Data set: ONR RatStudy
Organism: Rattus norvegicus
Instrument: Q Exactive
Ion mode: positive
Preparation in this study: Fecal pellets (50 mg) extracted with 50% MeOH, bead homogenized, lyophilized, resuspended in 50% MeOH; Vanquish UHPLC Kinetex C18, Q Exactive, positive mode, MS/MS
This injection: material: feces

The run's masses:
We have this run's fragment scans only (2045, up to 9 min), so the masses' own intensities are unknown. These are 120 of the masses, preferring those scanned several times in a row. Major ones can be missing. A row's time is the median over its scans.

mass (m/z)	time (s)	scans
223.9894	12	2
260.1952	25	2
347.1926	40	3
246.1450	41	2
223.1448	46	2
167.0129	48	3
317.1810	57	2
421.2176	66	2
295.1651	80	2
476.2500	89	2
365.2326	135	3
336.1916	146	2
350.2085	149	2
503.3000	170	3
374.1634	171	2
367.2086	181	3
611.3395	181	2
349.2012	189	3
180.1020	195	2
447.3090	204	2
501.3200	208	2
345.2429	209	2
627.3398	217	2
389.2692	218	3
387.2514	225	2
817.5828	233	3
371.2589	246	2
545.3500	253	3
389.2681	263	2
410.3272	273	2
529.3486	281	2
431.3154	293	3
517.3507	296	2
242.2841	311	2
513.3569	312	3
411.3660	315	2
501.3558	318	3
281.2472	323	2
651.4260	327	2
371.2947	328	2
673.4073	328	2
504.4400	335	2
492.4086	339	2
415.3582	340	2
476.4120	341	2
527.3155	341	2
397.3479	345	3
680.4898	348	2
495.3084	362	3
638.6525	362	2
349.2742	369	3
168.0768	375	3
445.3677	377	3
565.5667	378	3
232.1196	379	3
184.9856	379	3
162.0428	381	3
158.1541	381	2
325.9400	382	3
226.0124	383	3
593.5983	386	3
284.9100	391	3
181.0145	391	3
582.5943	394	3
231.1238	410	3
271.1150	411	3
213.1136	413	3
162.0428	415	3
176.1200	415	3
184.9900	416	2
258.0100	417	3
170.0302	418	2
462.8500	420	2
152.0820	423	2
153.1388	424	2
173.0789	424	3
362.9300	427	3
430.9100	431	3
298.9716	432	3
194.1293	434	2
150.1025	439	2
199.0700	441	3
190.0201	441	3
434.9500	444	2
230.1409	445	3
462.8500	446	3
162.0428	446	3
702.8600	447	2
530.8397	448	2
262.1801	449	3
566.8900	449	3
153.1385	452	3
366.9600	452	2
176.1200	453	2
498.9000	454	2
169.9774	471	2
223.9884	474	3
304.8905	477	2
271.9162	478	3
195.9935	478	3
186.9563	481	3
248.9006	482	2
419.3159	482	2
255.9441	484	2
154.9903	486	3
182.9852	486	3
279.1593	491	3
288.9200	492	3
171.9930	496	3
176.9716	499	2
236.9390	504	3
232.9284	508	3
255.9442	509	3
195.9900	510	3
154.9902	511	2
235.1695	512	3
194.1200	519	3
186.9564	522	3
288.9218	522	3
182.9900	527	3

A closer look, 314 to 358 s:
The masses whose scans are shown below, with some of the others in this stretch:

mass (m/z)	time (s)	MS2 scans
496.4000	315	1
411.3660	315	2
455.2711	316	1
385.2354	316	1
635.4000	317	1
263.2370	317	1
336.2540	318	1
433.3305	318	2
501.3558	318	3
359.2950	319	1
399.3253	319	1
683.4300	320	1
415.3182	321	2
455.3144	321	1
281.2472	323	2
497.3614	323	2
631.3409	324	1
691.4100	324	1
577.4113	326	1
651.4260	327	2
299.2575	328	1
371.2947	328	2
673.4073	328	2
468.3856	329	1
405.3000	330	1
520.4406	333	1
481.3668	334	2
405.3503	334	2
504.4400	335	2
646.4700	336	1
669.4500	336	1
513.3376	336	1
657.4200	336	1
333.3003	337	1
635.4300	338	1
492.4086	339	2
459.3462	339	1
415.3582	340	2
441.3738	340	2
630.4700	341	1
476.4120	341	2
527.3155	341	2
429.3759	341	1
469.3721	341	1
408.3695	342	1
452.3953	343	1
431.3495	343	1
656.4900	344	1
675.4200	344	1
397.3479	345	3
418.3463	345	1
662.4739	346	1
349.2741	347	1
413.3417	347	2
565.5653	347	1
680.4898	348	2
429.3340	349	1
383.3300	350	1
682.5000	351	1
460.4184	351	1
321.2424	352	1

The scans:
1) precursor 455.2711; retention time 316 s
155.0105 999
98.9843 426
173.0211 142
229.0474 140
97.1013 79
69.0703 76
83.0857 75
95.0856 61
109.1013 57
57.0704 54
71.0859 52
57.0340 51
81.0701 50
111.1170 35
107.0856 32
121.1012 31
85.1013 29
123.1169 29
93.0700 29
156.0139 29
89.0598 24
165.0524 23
Ion formula probably C30H35N2O2+. Another ion of the same compound would help confirm this. Much of the strong signal is not assigned to this ion.

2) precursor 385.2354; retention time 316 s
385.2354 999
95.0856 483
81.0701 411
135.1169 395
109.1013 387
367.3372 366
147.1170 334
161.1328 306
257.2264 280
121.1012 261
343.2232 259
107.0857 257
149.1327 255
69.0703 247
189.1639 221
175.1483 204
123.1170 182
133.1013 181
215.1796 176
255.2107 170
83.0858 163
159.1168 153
Small ions: 161.1328 C12H17+, 159.1168 C12H15+, 149.1327 C11H17+, 147.1170 C11H15+, 135.1169 C10H15+, 133.1013 C10H13+, 123.1170 C9H15+, 121.1012 C9H13+, 109.1013 C8H13+, 107.0857 C8H11+, 95.0856 C7H11+, 83.0858 C6H11+, 81.0701 C6H9+, 69.0703 C5H9+. Ranked ion formulas (unconfirmed): C24H33O4+, score 0.14. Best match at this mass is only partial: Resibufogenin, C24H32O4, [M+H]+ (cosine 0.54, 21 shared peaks).

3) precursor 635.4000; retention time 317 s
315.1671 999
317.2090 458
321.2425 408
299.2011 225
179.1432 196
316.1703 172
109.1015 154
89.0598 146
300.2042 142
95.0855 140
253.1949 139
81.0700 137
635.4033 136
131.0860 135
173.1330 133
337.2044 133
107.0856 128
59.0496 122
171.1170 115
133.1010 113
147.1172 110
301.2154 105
Small ions: 173.1330 C13H17+, 171.1170 C13H15+, 147.1172 C11H15+, 133.1010 C10H13+, 131.0860 C10H11+, 109.1015 C8H13+, 107.0856 C8H11+, 95.0855 C7H11+, 89.0598 C4H9O2+, 81.0700 C6H9+, 59.0496 C3H7O+. No confident formula. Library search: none.

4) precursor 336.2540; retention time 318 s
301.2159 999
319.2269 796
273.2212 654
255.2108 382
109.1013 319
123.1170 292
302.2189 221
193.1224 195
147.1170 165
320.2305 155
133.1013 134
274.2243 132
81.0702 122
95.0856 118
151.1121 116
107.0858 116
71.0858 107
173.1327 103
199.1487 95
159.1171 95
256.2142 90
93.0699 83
Ion formula C20H34NO3+; adduct and structure open. (p = 1.00). Class: Prenol lipids.
Peak assignments: 71.0858: C5H11+; 81.0702: C6H9+; 93.0699: C7H9+; 95.0856: C7H11+; 107.0858: C8H11+; 109.1013: C8H13+; 123.1170: C9H15+; 133.1013: C10H13+; 147.1170: C11H15+; 151.1121: C10H15O+; 159.1171: C12H15+; 173.1327: C13H17+; 193.1224: C12H17O2+; 255.2108: C19H27+; 273.2212: C19H29O+ (CH5NO2 lost); 301.2159: C20H29O2+ (H2O + NH3 lost); 319.2269: C20H31O3+ (NH3 lost)

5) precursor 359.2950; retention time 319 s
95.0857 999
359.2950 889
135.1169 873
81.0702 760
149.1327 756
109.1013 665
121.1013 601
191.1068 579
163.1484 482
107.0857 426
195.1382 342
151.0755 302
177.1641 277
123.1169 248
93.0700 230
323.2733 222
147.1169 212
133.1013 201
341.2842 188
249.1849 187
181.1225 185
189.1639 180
Ion formula C24H39O2+; adduct and structure open. (p = 1.00). Class: Steroids and steroid derivatives.
Peak assignments: 81.0702: C6H9+; 93.0700: C7H9+; 95.0857: C7H11+; 107.0857: C8H11+; 109.1013: C8H13+; 121.1013: C9H13+; 123.1169: C9H15+; 133.1013: C10H13+; 135.1169: C10H15+; 147.1169: C11H15+; 149.1327: C11H17+; 151.0755: C9H11O2+; 163.1484: C12H19+; 177.1641: C13H21+; 181.1225: C11H17O2+; 189.1639: C14H21+; 191.1068: C12H15O2+; 195.1382: C12H19O2+; 249.1849: C16H25O2+; 323.2733: C24H35+ (2 H2O lost); 341.2842: C24H37O+ (H2O lost); 359.2950: C24H39O2+ (precursor)

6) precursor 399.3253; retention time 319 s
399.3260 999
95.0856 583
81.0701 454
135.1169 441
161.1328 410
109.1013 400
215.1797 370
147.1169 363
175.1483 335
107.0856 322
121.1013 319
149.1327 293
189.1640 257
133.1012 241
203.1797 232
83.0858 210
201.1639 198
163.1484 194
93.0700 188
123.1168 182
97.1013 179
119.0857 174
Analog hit: ChenoDeoxyCholic acid | CC(CCC(=O)O)C1CCC2C3C(O)CC4CC(O)CCC4(C)C3CCC12C | [M+H-2H2O]+ | delta +42.0470 | +C3H6. That gives C27H43O2+. The link is tentative.
Peak assignments: 81.0701: C6H9+; 83.0858: C6H11+; 93.0700: C7H9+; 95.0856: C7H11+; 97.1013: C7H13+; 107.0856: C8H11+; 109.1013: C8H13+; 119.0857: C9H11+; 121.1013: C9H13+; 123.1168: C9H15+; 133.1012: C10H13+; 135.1169: C10H15+; 147.1169: C11H15+; 149.1327: C11H17+; 161.1328: C12H17+; 163.1484: C12H19+; 175.1483: C13H19+; 189.1640: C14H21+; 201.1639: C15H21+; 203.1797: C15H23+; 215.1797: C16H23+; 399.3260: C27H43O2+ (precursor)

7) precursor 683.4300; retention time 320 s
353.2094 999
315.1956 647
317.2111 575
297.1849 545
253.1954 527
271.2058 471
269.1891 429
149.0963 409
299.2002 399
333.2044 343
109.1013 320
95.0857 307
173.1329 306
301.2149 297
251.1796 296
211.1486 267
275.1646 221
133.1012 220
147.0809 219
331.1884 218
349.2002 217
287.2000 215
Small ions: 173.1329 C13H17+, 133.1012 C10H13+, 109.1013 C8H13+, 95.0857 C7H11+. Ranked ion formulas (unconfirmed): C44H59O6+, score 0.16. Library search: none.

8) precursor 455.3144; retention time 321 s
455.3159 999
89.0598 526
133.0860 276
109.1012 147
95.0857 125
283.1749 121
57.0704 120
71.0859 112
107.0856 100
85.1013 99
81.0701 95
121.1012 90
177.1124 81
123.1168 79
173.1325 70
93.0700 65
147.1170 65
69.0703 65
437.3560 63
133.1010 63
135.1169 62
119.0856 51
Ion formula C27H44NaO4+; adduct and structure open. Another ion of the same compound would help confirm this. (p = 0.93).
Peak assignments: 57.0704: C4H9+; 69.0703: C5H9+; 71.0859: C5H11+; 81.0701: C6H9+; 85.1013: C6H13+; 93.0700: C7H9+; 95.0857: C7H11+; 107.0856: C8H11+; 109.1012: C8H13+; 119.0856: C9H11+; 121.1012: C9H13+; 123.1168: C9H15+; 133.1010: C10H13+; 135.1169: C10H15+; 147.1170: C11H15+; 173.1325: C13H17+; 455.3159: C27H44NaO4+ (precursor)

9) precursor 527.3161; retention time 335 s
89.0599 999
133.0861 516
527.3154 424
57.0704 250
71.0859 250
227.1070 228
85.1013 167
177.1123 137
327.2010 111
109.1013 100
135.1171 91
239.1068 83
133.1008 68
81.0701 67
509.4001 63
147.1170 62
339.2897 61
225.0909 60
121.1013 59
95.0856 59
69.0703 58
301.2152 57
Small ions: 147.1170 C11H15+, 135.1171 C10H15+, 133.1008 C10H13+, 121.1013 C9H13+, 109.1013 C8H13+, 95.0856 C7H11+, 89.0599 C4H9O2+, 85.1013 C6H13+, 81.0701 C6H9+, 71.0859 C5H11+, 69.0703 C5H9+, 57.0704 C4H9+. No confident formula. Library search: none.

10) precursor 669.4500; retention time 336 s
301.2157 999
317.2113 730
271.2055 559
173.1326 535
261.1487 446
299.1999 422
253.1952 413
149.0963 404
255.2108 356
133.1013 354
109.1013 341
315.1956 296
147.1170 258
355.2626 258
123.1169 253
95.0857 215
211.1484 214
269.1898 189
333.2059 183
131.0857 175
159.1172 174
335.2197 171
Small ions: 173.1326 C13H17+, 159.1172 C12H15+, 147.1170 C11H15+, 133.1013 C10H13+, 131.0857 C10H11+, 123.1169 C9H15+, 109.1013 C8H13+, 95.0857 C7H11+. Ranked ion formulas (unconfirmed): C37H66O8P+, score 0.43; C44H61O5+, score 0.16. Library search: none.

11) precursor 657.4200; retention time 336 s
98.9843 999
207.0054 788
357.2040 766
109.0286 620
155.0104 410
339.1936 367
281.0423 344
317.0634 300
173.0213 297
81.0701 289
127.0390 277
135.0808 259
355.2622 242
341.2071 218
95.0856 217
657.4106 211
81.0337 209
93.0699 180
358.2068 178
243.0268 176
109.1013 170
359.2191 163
Small ions: 135.0808 C9H11O+, 109.1013 C8H13+, 95.0856 C7H11+, 93.0699 C7H9+, 81.0701 C6H9+. No confident formula. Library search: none.

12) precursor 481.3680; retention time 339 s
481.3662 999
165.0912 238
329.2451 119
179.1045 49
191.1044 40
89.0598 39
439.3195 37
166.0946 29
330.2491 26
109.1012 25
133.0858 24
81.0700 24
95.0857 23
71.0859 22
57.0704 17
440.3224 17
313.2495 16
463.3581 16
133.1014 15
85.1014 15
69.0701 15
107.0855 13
Likely formula C30H50O3 ([M+Na]+, ion C30H50NaO3+). (p = 0.70).
Peak assignments: 57.0704: C4H9+; 69.0701: C5H9+; 71.0859: C5H11+; 81.0700: C6H9+; 85.1014: C6H13+; 95.0857: C7H11+; 107.0855: C8H11+; 109.1012: C8H13+; 133.1014: C10H13+; 165.0912: C10H13O2+; 179.1045: C9H16NaO2+; 191.1044: C10H16NaO2+; 313.2495: C20H34NaO+; 329.2451: C20H34NaO2+; 439.3195: C27H44NaO3+ (C3H6 lost); 481.3662: C30H50NaO3+ (precursor)

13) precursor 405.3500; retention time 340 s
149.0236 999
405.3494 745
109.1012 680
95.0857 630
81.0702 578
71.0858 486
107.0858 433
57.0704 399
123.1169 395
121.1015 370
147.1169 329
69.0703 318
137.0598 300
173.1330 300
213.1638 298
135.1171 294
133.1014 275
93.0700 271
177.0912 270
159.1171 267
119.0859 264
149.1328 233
Ion formula C30H45+; adduct and structure open. A better scan would help confirm this. (p = 0.90).
Peak assignments: 57.0704: C4H9+; 69.0703: C5H9+; 71.0858: C5H11+; 81.0702: C6H9+; 93.0700: C7H9+; 95.0857: C7H11+; 107.0858: C8H11+; 109.1012: C8H13+; 119.0859: C9H11+; 121.1015: C9H13+; 123.1169: C9H15+; 133.1014: C10H13+; 135.1171: C10H15+; 147.1169: C11H15+; 149.1328: C11H17+; 159.1171: C12H15+; 173.1330: C13H17+; 213.1638: C16H21+; 405.3494: C30H45+ (precursor)

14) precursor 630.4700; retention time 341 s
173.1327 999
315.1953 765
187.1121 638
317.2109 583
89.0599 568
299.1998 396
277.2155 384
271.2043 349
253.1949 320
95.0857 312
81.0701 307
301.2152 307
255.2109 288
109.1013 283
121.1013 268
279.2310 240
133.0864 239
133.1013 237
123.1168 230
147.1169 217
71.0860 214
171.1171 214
Small ions: 173.1327 C13H17+, 171.1171 C13H15+, 147.1169 C11H15+, 133.1013 C10H13+, 133.0864 C6H13O3+, 123.1168 C9H15+, 121.1013 C9H13+, 109.1013 C8H13+, 95.0857 C7H11+, 89.0599 C4H9O2+, 81.0701 C6H9+, 71.0860 C5H11+. Ranked ion formulas (unconfirmed): C33H64N3O8+, score 0.09. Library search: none.

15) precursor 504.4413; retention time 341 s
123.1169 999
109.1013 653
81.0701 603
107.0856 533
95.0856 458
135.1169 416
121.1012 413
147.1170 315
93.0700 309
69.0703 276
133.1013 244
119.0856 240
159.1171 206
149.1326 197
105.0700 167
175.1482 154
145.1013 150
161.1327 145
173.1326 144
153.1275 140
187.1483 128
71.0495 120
Likely formula C32H54O3 ([M+NH4]+, ion C32H58NO3+). (p = 0.81).
Peak assignments: 69.0703: C5H9+; 71.0495: C4H7O+; 81.0701: C6H9+; 93.0700: C7H9+; 95.0856: C7H11+; 105.0700: C8H9+; 107.0856: C8H11+; 109.1013: C8H13+; 119.0856: C9H11+; 121.1012: C9H13+; 123.1169: C9H15+; 133.1013: C10H13+; 135.1169: C10H15+; 145.1013: C11H13+; 147.1170: C11H15+; 149.1326: C11H17+; 153.1275: C10H17O+; 159.1171: C12H15+; 161.1327: C12H17+; 173.1326: C13H17+; 175.1482: C13H19+; 187.1483: C14H19+

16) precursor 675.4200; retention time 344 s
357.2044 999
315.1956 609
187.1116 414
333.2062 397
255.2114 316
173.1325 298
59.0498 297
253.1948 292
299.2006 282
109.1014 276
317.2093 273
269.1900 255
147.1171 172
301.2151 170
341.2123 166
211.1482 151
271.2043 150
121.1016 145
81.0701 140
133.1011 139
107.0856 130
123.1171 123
Small ions: 173.1325 C13H17+, 147.1171 C11H15+, 133.1011 C10H13+, 123.1171 C9H15+, 121.1016 C9H13+, 109.1014 C8H13+, 107.0856 C8H11+, 81.0701 C6H9+, 59.0498 C3H7O+. No confident formula. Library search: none.

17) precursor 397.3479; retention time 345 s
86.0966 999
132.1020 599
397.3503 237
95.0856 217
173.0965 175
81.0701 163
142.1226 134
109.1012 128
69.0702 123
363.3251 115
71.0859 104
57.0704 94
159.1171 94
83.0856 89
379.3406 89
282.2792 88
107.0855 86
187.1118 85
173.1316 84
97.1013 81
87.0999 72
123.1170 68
Small ions: 159.1171 C12H15+, 123.1170 C9H15+, 109.1012 C8H13+, 107.0855 C8H11+, 97.1013 C7H13+, 95.0856 C7H11+, 86.0966 C5H12N+, 83.0856 C6H11+, 81.0701 C6H9+, 71.0859 C5H11+, 69.0702 C5H9+, 57.0704 C4H9+. No confident formula. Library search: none.

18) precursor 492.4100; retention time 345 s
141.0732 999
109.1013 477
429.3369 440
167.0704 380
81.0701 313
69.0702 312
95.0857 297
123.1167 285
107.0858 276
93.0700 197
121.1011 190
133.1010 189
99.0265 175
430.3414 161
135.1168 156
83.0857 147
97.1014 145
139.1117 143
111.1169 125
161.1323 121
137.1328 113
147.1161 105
Small ions: 161.1323 C12H17+, 137.1328 C10H17+, 135.1168 C10H15+, 133.1010 C10H13+, 123.1167 C9H15+, 121.1011 C9H13+, 111.1169 C8H15+, 109.1013 C8H13+, 107.0858 C8H11+, 97.1014 C7H13+, 95.0857 C7H11+, 93.0700 C7H9+, 83.0857 C6H11+, 81.0701 C6H9+, 69.0702 C5H9+. No confident formula. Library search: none.

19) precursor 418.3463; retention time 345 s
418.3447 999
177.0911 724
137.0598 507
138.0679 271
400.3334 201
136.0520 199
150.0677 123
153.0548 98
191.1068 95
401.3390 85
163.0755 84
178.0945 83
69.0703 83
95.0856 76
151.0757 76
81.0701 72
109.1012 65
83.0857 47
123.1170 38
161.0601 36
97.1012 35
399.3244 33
Small ions: 123.1170 C9H15+, 109.1012 C8H13+, 95.0856 C7H11+, 83.0857 C6H11+, 81.0701 C6H9+, 69.0703 C5H9+. No confident formula. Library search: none.

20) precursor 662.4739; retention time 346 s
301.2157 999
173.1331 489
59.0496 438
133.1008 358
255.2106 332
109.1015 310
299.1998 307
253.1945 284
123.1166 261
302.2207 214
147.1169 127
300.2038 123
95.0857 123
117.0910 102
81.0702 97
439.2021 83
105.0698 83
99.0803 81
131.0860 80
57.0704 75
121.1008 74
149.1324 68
Small ions: 173.1331 C13H17+, 149.1324 C11H17+, 147.1169 C11H15+, 133.1008 C10H13+, 131.0860 C10H11+, 123.1166 C9H15+, 121.1008 C9H13+, 109.1015 C8H13+, 105.0698 C8H9+, 95.0857 C7H11+, 81.0702 C6H9+, 59.0496 C3H7O+, 57.0704 C4H9+. Ranked ion formulas (unconfirmed): C37H64N3O7+, score 0.09. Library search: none.

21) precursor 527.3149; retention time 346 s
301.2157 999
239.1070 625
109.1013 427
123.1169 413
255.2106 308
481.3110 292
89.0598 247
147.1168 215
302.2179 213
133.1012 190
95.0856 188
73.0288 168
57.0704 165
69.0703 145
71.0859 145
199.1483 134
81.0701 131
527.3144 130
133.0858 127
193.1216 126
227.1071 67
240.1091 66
Neutral losses: CH2O2 to 481.3110. Small ions: 147.1168 C11H15+, 133.1012 C10H13+, 123.1169 C9H15+, 109.1013 C8H13+, 95.0856 C7H11+, 89.0598 C4H9O2+, 81.0701 C6H9+, 73.0288 C3H5O2+, 71.0859 C5H11+, 69.0703 C5H9+, 57.0704 C4H9+. No confident formula. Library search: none.

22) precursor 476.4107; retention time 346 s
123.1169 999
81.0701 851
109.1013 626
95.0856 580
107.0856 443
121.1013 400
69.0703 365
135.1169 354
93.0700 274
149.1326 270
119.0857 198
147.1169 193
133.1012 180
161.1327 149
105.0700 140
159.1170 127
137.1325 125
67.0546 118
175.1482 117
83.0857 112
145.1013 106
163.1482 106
Likely formula C30H50O3 ([M+NH4]+, ion C30H54NO3+). (p = 0.95). Class: Prenol lipids.
Peak assignments: 67.0546: C5H7+; 69.0703: C5H9+; 81.0701: C6H9+; 83.0857: C6H11+; 93.0700: C7H9+; 95.0856: C7H11+; 105.0700: C8H9+; 107.0856: C8H11+; 109.1013: C8H13+; 119.0857: C9H11+; 121.1013: C9H13+; 123.1169: C9H15+; 133.1012: C10H13+; 135.1169: C10H15+; 137.1325: C10H17+; 145.1013: C11H13+; 147.1169: C11H15+; 149.1326: C11H17+; 159.1170: C12H15+; 161.1327: C12H17+; 163.1482: C12H19+; 175.1482: C13H19+

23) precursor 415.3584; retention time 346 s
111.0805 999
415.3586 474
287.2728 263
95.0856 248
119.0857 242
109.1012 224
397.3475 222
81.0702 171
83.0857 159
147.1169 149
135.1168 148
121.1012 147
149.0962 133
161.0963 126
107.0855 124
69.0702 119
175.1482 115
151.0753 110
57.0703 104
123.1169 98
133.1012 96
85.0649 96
Ion formula probably C28H47O2+. A better scan would help confirm this. (p = 0.76).
Peak assignments: 57.0703: C4H9+; 69.0702: C5H9+; 81.0702: C6H9+; 83.0857: C6H11+; 85.0649: C5H9O+; 95.0856: C7H11+; 107.0855: C8H11+; 109.1012: C8H13+; 111.0805: C7H11O+; 119.0857: C9H11+; 121.1012: C9H13+; 123.1169: C9H15+; 133.1012: C10H13+; 135.1168: C10H15+; 147.1169: C11H15+; 149.0962: C10H13O+; 151.0753: C9H11O2+; 161.0963: C11H13O+; 175.1482: C13H19+; 287.2728: C21H35+; 397.3475: C28H45O+ (H2O lost); 415.3586: C28H47O2+ (precursor)

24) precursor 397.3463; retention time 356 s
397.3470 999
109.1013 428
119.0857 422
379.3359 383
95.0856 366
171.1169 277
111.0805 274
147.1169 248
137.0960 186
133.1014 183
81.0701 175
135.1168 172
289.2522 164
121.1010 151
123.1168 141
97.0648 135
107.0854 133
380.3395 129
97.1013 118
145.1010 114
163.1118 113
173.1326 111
Ion formula C28H45O+; adduct and structure open. (p = 1.00). Class: Steroids and steroid derivatives.
Peak assignments: 81.0701: C6H9+; 95.0856: C7H11+; 97.0648: C6H9O+; 97.1013: C7H13+; 107.0854: C8H11+; 109.1013: C8H13+; 111.0805: C7H11O+; 119.0857: C9H11+; 121.1010: C9H13+; 123.1168: C9H15+; 133.1014: C10H13+; 135.1168: C10H15+; 137.0960: C9H13O+; 145.1010: C11H13+; 147.1169: C11H15+; 163.1118: C11H15O+; 171.1169: C13H15+; 173.1326: C13H17+; 289.2522: C20H33O+; 379.3359: C28H43+ (H2O lost); 397.3470: C28H45O+ (precursor)

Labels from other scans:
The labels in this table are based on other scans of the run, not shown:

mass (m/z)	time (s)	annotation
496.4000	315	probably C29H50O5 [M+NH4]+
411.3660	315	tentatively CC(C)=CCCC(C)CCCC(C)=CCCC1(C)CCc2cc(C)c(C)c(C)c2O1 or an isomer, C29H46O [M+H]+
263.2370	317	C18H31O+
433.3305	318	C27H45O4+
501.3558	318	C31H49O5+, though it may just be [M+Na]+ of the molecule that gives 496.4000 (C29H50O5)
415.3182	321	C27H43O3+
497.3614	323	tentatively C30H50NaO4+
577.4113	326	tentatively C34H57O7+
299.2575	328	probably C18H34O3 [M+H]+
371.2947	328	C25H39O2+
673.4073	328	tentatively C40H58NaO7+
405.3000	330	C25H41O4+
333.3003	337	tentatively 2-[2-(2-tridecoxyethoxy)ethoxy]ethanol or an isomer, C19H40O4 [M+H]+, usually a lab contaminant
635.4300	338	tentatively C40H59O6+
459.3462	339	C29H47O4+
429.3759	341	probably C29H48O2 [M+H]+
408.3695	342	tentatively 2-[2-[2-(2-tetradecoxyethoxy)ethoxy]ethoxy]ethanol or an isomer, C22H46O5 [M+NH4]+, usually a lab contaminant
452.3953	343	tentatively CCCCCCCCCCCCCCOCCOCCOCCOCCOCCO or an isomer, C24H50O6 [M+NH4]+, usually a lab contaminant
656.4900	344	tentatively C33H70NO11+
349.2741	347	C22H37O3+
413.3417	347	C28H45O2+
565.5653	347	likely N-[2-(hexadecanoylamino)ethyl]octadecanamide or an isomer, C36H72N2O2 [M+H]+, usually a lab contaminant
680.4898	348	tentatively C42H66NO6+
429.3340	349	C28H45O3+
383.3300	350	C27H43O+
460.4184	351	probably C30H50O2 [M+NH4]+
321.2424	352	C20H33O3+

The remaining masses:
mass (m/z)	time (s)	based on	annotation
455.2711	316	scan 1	tentatively C30H35N2O2+ (the spectrum may be mixed)
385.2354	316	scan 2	unassigned
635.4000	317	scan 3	unassigned
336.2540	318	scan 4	C20H34NO3+
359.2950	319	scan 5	C24H39O2+
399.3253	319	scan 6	C27H43O2+
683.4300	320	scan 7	unassigned
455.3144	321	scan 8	probably C27H44NaO4+
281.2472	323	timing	probably [M+H-H2O]+ of the molecule that gives 299.2575 (C18H34O3)
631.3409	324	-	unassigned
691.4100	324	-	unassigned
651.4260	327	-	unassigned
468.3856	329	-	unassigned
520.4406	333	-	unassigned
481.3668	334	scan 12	probably C30H50O3 [M+Na]+
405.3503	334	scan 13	probably C30H45+
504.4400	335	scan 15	probably C32H54O3 [M+NH4]+
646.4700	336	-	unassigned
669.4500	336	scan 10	unassigned
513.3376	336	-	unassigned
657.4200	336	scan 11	unassigned
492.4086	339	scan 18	unassigned
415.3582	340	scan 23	tentatively C28H47O2+
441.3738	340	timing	probably [M+H-H2O]+ of the molecule that gives 476.4120 (C30H50O3)
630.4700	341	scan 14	unassigned
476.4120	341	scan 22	probably C30H50O3 [M+NH4]+
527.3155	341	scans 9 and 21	unassigned
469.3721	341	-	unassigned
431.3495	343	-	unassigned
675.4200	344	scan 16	unassigned
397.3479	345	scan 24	C28H45O+
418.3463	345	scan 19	unassigned
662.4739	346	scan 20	unassigned
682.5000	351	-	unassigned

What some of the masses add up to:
- At 328 s, 2 masses probably come from one molecule, C18H34O3: 299.2575 [M+H]+ and 281.2472 [M+H-H2O]+.
- At 341 s, 2 masses probably come from one molecule, C30H50O3: 476.4120 [M+NH4]+ and 441.3738 [M+H-H2O]+.